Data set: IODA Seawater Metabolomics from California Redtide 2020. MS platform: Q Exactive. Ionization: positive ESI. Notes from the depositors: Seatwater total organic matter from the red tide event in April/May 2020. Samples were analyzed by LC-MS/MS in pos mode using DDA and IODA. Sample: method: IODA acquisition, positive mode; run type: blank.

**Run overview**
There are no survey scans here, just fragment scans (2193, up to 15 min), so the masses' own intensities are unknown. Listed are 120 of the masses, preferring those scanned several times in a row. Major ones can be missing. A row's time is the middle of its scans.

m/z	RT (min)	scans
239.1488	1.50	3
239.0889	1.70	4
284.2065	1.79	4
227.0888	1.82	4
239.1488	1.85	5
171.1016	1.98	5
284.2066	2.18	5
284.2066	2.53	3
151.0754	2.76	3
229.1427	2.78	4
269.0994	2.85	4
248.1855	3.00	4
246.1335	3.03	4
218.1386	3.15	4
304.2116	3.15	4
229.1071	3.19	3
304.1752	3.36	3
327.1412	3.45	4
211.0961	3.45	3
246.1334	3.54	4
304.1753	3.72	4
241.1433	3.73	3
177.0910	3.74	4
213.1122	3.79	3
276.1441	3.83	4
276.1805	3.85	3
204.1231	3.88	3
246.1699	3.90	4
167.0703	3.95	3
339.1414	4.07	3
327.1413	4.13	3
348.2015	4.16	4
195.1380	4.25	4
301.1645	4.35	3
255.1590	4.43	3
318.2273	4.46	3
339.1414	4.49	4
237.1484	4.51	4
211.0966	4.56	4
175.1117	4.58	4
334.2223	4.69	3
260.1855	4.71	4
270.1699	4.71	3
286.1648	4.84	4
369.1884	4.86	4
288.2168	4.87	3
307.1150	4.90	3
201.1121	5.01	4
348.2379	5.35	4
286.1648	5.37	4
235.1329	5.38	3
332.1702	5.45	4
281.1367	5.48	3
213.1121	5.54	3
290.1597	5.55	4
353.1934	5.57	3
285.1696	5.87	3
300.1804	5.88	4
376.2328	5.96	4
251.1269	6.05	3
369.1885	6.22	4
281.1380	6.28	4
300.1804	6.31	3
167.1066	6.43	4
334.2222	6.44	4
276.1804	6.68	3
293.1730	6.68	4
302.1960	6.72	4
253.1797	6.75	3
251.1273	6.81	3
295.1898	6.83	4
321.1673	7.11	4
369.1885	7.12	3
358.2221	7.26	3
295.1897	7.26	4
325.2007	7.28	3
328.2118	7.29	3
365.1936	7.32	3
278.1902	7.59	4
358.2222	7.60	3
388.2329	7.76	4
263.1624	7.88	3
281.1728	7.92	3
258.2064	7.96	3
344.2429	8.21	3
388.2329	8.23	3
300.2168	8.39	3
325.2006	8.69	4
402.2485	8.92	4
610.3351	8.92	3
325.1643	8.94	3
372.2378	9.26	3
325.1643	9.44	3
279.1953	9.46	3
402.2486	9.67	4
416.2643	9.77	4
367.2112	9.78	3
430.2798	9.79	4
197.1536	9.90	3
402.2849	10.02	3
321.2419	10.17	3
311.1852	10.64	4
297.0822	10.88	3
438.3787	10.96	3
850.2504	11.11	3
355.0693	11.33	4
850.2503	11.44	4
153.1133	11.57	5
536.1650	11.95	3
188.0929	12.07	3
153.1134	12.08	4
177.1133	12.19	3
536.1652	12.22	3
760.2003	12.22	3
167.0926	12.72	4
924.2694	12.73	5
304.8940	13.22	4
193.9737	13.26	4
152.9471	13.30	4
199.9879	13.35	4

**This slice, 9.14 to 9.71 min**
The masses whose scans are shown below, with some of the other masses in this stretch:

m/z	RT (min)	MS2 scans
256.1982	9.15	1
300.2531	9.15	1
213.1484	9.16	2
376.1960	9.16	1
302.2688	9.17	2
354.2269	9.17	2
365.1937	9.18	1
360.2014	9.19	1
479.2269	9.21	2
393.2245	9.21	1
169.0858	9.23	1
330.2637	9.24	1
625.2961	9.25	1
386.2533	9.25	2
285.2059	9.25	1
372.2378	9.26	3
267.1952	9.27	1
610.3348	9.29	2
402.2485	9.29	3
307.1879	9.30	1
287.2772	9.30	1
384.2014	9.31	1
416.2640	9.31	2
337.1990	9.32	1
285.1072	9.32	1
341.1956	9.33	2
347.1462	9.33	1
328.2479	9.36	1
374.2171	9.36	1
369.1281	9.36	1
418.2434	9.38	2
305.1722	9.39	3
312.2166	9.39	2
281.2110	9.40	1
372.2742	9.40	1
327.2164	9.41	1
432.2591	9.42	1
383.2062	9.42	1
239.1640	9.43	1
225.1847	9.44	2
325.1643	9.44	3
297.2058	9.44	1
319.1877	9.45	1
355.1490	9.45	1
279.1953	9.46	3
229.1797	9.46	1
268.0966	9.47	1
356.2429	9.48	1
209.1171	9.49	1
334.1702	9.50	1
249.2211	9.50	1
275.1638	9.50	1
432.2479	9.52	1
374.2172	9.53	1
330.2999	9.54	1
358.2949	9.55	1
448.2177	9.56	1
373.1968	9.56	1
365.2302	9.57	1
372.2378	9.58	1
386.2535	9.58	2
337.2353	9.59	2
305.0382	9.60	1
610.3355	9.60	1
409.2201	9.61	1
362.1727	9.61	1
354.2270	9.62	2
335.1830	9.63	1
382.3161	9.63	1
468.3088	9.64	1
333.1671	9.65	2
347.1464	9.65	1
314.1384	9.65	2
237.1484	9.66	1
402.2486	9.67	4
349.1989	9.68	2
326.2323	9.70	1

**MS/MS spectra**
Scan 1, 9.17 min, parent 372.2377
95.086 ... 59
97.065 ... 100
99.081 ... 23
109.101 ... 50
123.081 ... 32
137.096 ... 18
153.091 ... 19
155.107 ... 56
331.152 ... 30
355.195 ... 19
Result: Likely formula C19H30O6 ([M+NH4]+, ion C19H34NO6+).
Fragment ions: 95.086 = C7H11+; 97.065 = C6H9O+; 99.081 = C6H11O+; 109.101 = C8H13+; 153.091 = C9H13O2+; 155.107 = C9H15O2+

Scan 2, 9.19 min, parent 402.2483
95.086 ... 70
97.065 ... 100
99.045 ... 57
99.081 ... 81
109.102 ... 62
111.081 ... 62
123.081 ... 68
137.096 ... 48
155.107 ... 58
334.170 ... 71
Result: Best ion formula, uncertain: C20H36NO7+.
Fragment ions: 95.086 = C7H11+; 97.065 = C6H9O+; 99.045 = C5H7O2+; 99.081 = C6H11O+; 109.102 = C8H13+; 111.081 = C7H11O+; 155.107 = C9H15O2+

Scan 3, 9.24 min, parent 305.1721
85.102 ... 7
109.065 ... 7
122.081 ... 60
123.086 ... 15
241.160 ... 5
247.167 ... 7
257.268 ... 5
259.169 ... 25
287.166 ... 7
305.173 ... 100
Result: Mass differences fit CH2O2 to 259.169. Small ions: 122.081 C4H12NO3+, 85.102 C6H13+.

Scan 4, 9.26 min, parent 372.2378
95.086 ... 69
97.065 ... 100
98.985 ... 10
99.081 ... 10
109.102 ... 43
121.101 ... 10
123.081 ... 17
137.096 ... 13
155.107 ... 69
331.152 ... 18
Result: Likely formula C19H30O6 ([M+NH4]+, ion C19H34NO6+).
Fragment ions: 95.086 = C7H11+; 97.065 = C6H9O+; 99.081 = C6H11O+; 109.102 = C8H13+; 155.107 = C9H15O2+

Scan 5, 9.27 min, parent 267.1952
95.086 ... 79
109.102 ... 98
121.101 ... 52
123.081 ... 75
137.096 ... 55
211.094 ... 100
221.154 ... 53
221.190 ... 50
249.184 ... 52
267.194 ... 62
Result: Mass differences fit CH2O2 to 221.190, C2H6O to 221.154. Small ions: 109.102 C8H13+, 95.086 C7H11+.

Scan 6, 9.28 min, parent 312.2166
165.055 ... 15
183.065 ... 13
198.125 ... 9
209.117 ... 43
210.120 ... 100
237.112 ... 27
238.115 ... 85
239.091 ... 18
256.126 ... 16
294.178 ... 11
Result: Likely formula C17H26O4 ([M+NH4]+, ion C17H30NO4+). Some main peaks are unassigned, so the spectrum may be mixed.

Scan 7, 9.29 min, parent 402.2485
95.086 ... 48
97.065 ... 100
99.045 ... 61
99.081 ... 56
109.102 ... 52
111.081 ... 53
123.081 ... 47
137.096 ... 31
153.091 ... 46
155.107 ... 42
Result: Best ion formula, uncertain: C20H36NO7+.
Fragment ions: 95.086 = C7H11+; 97.065 = C6H9O+; 99.045 = C5H7O2+; 99.081 = C6H11O+; 109.102 = C8H13+; 111.081 = C7H11O+; 153.091 = C9H13O2+; 155.107 = C9H15O2+

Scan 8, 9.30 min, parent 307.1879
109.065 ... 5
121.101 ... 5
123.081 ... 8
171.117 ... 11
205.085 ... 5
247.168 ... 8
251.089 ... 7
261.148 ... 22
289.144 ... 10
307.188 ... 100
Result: Likely formula C16H28O4 ([M+Na]+, ion C16H28NaO4+).
Fragment ions: 109.065 = C7H9O+; 171.117 = C13H15+; 205.085 = C10H14NaO3+; 247.168 = C14H24NaO2+ loss of C2H4O2; 261.148 = C14H22NaO3+ loss of C2H6O; 307.188 = precursor

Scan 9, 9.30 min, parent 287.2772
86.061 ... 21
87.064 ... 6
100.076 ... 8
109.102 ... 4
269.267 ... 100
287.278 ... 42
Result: Mass differences fit H2O to 269.267. Small ions: 86.061 C4H8NO+.

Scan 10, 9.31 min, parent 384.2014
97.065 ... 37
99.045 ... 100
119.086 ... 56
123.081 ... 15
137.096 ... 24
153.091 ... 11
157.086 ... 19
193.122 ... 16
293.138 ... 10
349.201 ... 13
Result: Best ion formula, uncertain: C19H30NO7+.
Fragment ions: 97.065 = C6H9O+; 99.045 = C5H7O2+; 119.086 = C9H11+; 153.091 = C9H13O2+; 157.086 = C8H13O3+; 193.122 = C12H17O2+; 293.138 = C16H21O5+ loss of C3H9NO2

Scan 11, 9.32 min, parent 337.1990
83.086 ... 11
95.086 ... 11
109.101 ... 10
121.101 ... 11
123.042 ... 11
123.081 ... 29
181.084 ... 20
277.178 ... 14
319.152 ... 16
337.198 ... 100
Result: Mass differences fit C2H4O2 to 277.178. Small ions: 109.101 C8H13+, 95.086 C7H11+, 83.086 C6H11+.

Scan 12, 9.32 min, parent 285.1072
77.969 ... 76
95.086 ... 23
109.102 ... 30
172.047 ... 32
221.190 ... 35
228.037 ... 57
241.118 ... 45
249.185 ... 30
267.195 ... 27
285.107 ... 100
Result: Mass differences fit CO2 to 241.118. Small ions: 95.086 C7H11+.

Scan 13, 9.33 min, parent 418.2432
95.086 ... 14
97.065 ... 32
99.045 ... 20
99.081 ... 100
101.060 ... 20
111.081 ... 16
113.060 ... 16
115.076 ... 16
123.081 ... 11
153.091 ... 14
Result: Likely formula C20H32O8 ([M+NH4]+, ion C20H36NO8+).
Fragment ions: 95.086 = C7H11+; 97.065 = C6H9O+; 99.045 = C5H7O2+; 99.081 = C6H11O+; 101.060 = C5H9O2+; 111.081 = C7H11O+; 113.060 = C6H9O2+; 115.076 = C6H11O2+; 153.091 = C9H13O2+

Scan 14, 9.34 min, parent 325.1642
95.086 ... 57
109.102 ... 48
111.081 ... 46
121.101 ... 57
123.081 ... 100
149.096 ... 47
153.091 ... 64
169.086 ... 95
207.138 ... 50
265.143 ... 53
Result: Best ion formula, uncertain: C17H25O6+.
Fragment ions: 95.086 = C7H11+; 109.102 = C8H13+; 111.081 = C7H11O+; 149.096 = C10H13O+; 153.091 = C9H13O2+; 169.086 = C9H13O3+; 207.138 = C13H19O2+; 265.143 = C15H21O4+ loss of C2H4O2

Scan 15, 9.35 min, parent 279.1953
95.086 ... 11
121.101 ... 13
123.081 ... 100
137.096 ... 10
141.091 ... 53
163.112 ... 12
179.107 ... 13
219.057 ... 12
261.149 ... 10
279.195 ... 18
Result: Ion formula C17H27O3+; adduct and structure open. This scan alone may not settle the call.
Fragment ions: 95.086 = C7H11+; 141.091 = C8H13O2+; 163.112 = C11H15O+; 179.107 = C11H15O2+; 279.195 = precursor

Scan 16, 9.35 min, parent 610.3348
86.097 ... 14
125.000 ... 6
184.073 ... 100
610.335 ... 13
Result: A weak lead: PS 22:1;O, C28H52NO11P, [M+H]+. This scan alone may not settle the call.
Fragment ions: 86.097 = C5H12N+; 125.000 = C2H6O4P+; 184.073 = C5H15NO4P+; 610.335 = precursor

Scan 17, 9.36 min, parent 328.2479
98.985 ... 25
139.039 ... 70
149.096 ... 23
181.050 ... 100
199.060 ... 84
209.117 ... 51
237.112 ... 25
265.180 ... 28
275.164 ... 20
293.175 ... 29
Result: Best ion formula, uncertain: C18H34NO4+. Some main peaks are unassigned, so the spectrum may be mixed.

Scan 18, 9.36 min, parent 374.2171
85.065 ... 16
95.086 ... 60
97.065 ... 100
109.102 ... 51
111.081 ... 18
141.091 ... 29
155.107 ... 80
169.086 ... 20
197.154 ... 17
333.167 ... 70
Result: Likely formula C18H28O7 ([M+NH4]+, ion C18H32NO7+).
Fragment ions: 85.065 = C5H9O+; 95.086 = C7H11+; 97.065 = C6H9O+; 109.102 = C8H13+; 111.081 = C7H11O+; 141.091 = C8H13O2+; 155.107 = C9H15O2+; 169.086 = C9H13O3+; 197.154 = C12H21O2+

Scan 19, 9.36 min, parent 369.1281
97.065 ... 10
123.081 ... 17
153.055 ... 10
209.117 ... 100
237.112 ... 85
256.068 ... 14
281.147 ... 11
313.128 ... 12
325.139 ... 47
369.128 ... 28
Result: Mass differences fit CO2 to 325.139. Candidate ion formulas, none certain: C16H21N2O8+, score 0.10.

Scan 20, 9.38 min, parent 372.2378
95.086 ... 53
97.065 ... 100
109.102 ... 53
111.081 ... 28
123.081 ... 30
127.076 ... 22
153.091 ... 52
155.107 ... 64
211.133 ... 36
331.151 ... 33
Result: Likely formula C19H30O6 ([M+NH4]+, ion C19H34NO6+).
Fragment ions: 95.086 = C7H11+; 97.065 = C6H9O+; 109.102 = C8H13+; 111.081 = C7H11O+; 127.076 = C7H11O2+; 153.091 = C9H13O2+; 155.107 = C9H15O2+; 211.133 = C12H19O3+

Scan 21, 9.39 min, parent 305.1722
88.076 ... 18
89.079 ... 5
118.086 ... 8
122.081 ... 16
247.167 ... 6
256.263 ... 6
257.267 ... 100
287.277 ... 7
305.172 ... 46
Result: Small ions: 122.081 C4H12NO3+, 118.086 C5H12NO2+, 88.076 C4H10NO+.

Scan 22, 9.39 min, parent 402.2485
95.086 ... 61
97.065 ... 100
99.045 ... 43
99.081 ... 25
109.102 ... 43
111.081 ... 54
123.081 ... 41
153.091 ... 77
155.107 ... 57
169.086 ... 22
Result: Best ion formula, uncertain: C20H36NO7+.
Fragment ions: 95.086 = C7H11+; 97.065 = C6H9O+; 99.045 = C5H7O2+; 99.081 = C6H11O+; 109.102 = C8H13+; 111.081 = C7H11O+; 153.091 = C9H13O2+; 155.107 = C9H15O2+; 169.086 = C9H13O3+

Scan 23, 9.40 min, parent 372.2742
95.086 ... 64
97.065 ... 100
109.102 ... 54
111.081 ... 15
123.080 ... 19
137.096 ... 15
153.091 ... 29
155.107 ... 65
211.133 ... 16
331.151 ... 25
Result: Likely formula C20H34O5 ([M+NH4]+, ion C20H38NO5+).
Fragment ions: 95.086 = C7H11+; 97.065 = C6H9O+; 109.102 = C8H13+; 111.081 = C7H11O+; 153.091 = C9H13O2+; 155.107 = C9H15O2+; 211.133 = C12H19O3+

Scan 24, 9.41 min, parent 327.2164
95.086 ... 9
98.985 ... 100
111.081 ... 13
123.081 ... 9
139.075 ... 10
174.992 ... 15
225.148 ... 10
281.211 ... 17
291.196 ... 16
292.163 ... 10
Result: Likely formula C18H30O5 ([M+H]+, ion C18H31O5+). Some main peaks are unassigned, so the spectrum may be mixed.

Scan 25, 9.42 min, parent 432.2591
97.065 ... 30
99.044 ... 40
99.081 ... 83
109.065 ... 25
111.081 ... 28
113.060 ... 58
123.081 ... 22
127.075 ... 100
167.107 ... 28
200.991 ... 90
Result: Best ion formula, uncertain: C21H38NO8+. The call may need more than this one scan.
Fragment ions: 97.065 = C6H9O+; 99.044 = C5H7O2+; 99.081 = C6H11O+; 109.065 = C7H9O+; 111.081 = C7H11O+; 113.060 = C6H9O2+; 127.075 = C7H11O2+; 167.107 = C10H15O2+

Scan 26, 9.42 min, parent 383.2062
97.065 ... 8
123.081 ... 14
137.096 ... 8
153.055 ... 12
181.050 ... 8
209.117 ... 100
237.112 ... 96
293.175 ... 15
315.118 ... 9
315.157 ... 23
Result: Best ion formula, uncertain: C20H31O7+.
Fragment ions: 97.065 = C6H9O+; 153.055 = C8H9O3+; 181.050 = C9H9O4+; 209.117 = C12H17O3+; 237.112 = C13H17O4+; 293.175 = C17H25O4+ loss of C3H6O3

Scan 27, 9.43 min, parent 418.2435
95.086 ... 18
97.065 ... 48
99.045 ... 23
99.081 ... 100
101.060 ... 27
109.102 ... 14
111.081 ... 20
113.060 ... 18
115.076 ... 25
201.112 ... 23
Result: Likely formula C20H32O8 ([M+NH4]+, ion C20H36NO8+).
Fragment ions: 95.086 = C7H11+; 97.065 = C6H9O+; 99.045 = C5H7O2+; 99.081 = C6H11O+; 101.060 = C5H9O2+; 109.102 = C8H13+; 111.081 = C7H11O+; 113.060 = C6H9O2+; 115.076 = C6H11O2+; 201.112 = C10H17O4+

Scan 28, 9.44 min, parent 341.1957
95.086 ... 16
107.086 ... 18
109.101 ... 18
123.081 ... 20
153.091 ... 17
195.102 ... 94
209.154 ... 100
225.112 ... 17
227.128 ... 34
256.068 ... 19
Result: Likely formula C18H28O6 ([M+H]+, ion C18H29O6+).
Fragment ions: 95.086 = C7H11+; 107.086 = C8H11+; 109.101 = C8H13+; 153.091 = C9H13O2+; 195.102 = C11H15O3+; 209.154 = C13H21O2+; 225.112 = C12H17O4+; 227.128 = C12H19O4+

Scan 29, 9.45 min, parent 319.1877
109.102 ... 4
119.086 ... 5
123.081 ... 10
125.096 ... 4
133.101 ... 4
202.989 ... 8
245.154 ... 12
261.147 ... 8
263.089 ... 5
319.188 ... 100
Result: Best ion formula, uncertain: C17H28NaO4+.
Fragment ions: 109.102 = C8H13+; 119.086 = C9H11+; 125.096 = C8H13O+; 133.101 = C10H13+; 261.147 = C14H22NaO3+ loss of C3H6O; 319.188 = precursor

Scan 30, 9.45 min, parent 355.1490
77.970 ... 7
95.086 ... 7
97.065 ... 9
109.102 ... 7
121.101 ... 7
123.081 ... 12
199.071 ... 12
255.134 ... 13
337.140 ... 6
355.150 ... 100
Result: Mass differences fit H2O to 337.140. Small ions: 109.102 C8H13+, 97.065 C6H9O+, 95.086 C7H11+. Candidate ion formulas, none certain: C16H23N2O7+, score 0.37.

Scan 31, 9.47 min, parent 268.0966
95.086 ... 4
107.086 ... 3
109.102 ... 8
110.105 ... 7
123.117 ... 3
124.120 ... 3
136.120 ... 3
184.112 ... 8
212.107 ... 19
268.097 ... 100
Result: Best ion formula, uncertain: C16H14NO3+.

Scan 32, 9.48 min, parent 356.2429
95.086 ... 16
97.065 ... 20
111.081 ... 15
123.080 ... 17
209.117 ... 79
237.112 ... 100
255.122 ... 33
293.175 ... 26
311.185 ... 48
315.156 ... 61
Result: Likely formula C19H30O5 ([M+NH4]+, ion C19H34NO5+).
Fragment ions: 95.086 = C7H11+; 97.065 = C6H9O+; 111.081 = C7H11O+; 209.117 = C12H17O3+; 255.122 = C13H19O5+; 293.175 = C17H25O4+; 311.185 = C17H27O5+ loss of C2H7N

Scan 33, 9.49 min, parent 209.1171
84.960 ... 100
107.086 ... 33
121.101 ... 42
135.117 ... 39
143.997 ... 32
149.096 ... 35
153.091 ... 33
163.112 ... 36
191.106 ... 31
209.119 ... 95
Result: Ion formula C12H17O3+; adduct and structure open.
Fragment ions: 107.086 = C8H11+; 135.117 = C10H15+ loss of C2H2O3; 149.096 = C10H13O+ loss of C2H4O2; 153.091 = C9H13O2+ loss of C3H4O; 163.112 = C11H15O+ loss of CH2O2; 191.106 = C12H15O2+ loss of H2O; 209.119 = precursor

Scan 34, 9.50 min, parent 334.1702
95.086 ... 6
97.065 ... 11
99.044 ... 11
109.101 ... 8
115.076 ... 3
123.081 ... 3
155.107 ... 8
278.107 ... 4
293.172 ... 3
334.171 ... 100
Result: Mass differences fit C4H8 to 278.107. Small ions: 109.101 C8H13+, 95.086 C7H11+. Candidate ion formulas, none certain: C15H28NO5S+, score 0.13.

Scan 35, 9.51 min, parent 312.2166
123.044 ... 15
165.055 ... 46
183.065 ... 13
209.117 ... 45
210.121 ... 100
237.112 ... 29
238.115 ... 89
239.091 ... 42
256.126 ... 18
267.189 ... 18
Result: Likely formula C17H26O4 ([M+NH4]+, ion C17H30NO4+). Some main peaks are unassigned, so the spectrum may be mixed.

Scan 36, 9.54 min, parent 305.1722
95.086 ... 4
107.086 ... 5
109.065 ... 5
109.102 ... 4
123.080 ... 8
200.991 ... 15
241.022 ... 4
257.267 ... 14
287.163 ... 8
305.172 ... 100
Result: Mass differences fit H2O to 287.163. Small ions: 109.102 C8H13+, 107.086 C8H11+, 95.086 C7H11+.

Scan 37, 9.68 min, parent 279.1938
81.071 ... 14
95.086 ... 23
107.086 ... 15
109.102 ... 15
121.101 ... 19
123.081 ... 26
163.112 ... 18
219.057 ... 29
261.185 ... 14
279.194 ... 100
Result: Mass differences fit H2O to 261.185. Small ions: 109.102 C8H13+, 95.086 C7H11+, 81.071 C6H9+.

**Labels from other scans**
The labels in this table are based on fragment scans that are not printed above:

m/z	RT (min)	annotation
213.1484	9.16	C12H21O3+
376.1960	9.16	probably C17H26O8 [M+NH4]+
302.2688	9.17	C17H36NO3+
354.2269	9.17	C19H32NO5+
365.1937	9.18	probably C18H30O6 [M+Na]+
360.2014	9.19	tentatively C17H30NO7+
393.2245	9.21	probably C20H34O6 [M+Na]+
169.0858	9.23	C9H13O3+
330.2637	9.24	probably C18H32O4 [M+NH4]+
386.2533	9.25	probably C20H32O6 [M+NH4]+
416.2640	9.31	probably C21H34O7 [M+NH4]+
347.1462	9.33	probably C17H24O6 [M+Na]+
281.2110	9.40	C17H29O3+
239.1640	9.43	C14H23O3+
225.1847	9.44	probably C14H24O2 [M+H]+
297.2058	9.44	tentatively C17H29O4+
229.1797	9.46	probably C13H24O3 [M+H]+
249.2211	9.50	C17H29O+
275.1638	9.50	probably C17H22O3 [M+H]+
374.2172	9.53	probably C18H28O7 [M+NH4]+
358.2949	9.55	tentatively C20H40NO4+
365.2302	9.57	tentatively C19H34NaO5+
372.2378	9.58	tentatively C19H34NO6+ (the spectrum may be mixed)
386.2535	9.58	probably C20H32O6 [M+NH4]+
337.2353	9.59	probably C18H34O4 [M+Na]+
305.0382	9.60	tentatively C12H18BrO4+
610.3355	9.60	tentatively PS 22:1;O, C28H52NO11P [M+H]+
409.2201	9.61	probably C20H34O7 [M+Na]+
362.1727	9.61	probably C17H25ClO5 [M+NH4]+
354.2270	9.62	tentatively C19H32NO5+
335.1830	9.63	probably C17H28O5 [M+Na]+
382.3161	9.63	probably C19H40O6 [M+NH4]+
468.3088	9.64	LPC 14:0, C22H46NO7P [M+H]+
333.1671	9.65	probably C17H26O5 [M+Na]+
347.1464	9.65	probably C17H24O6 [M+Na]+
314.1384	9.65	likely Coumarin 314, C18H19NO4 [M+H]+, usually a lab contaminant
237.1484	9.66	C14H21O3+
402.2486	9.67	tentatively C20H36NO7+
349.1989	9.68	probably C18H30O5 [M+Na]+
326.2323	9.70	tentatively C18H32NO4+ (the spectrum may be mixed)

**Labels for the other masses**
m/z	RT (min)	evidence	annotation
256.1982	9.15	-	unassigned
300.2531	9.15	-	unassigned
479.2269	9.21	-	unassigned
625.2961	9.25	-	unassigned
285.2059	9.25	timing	probably [M+H]+ of the molecule that gives 307.1879 (C16H28O4)
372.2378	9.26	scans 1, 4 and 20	probably C19H30O6 [M+NH4]+
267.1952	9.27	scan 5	unassigned
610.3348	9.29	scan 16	tentatively PS 22:1;O, C28H52NO11P [M+H]+
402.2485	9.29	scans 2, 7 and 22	tentatively C20H36NO7+
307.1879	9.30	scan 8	probably C16H28O4 [M+Na]+
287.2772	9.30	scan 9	unassigned
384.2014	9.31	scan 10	tentatively C19H30NO7+
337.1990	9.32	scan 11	unassigned
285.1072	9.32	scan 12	unassigned
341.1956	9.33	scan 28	probably C18H28O6 [M+H]+
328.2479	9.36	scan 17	tentatively C18H34NO4+ (the spectrum may be mixed)
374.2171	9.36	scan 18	probably C18H28O7 [M+NH4]+
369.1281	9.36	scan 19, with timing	probably [M+2Na-H]+ of the molecule that gives 347.1462 (C17H24O6)
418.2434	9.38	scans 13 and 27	probably C20H32O8 [M+NH4]+
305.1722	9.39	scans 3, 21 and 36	unassigned
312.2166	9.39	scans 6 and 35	probably C17H26O4 [M+NH4]+ (the spectrum may be mixed)
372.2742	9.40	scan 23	probably C20H34O5 [M+NH4]+
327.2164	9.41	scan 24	probably C18H30O5 [M+H]+ (the spectrum may be mixed)
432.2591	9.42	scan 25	tentatively C21H38NO8+
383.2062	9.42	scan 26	tentatively C20H31O7+
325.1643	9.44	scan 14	tentatively C17H25O6+
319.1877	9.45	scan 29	tentatively C17H28NaO4+
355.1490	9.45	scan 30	unassigned
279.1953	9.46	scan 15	probably C17H27O3+
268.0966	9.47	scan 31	tentatively C16H14NO3+
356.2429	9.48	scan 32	probably C19H30O5 [M+NH4]+
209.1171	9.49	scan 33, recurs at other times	C12H17O3+ (perhaps background, or a peak's tail)
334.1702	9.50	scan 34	unassigned
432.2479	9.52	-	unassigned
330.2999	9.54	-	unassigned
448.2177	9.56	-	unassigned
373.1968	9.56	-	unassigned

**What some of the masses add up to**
- At 9.30 min, 2 masses probably come from one molecule, C16H28O4: 307.1879 [M+Na]+ and 285.2059 [M+H]+.
- At 9.33 min, 2 masses probably come from one molecule, C17H24O6: 347.1462 [M+Na]+ and 369.1281 [M+2Na-H]+.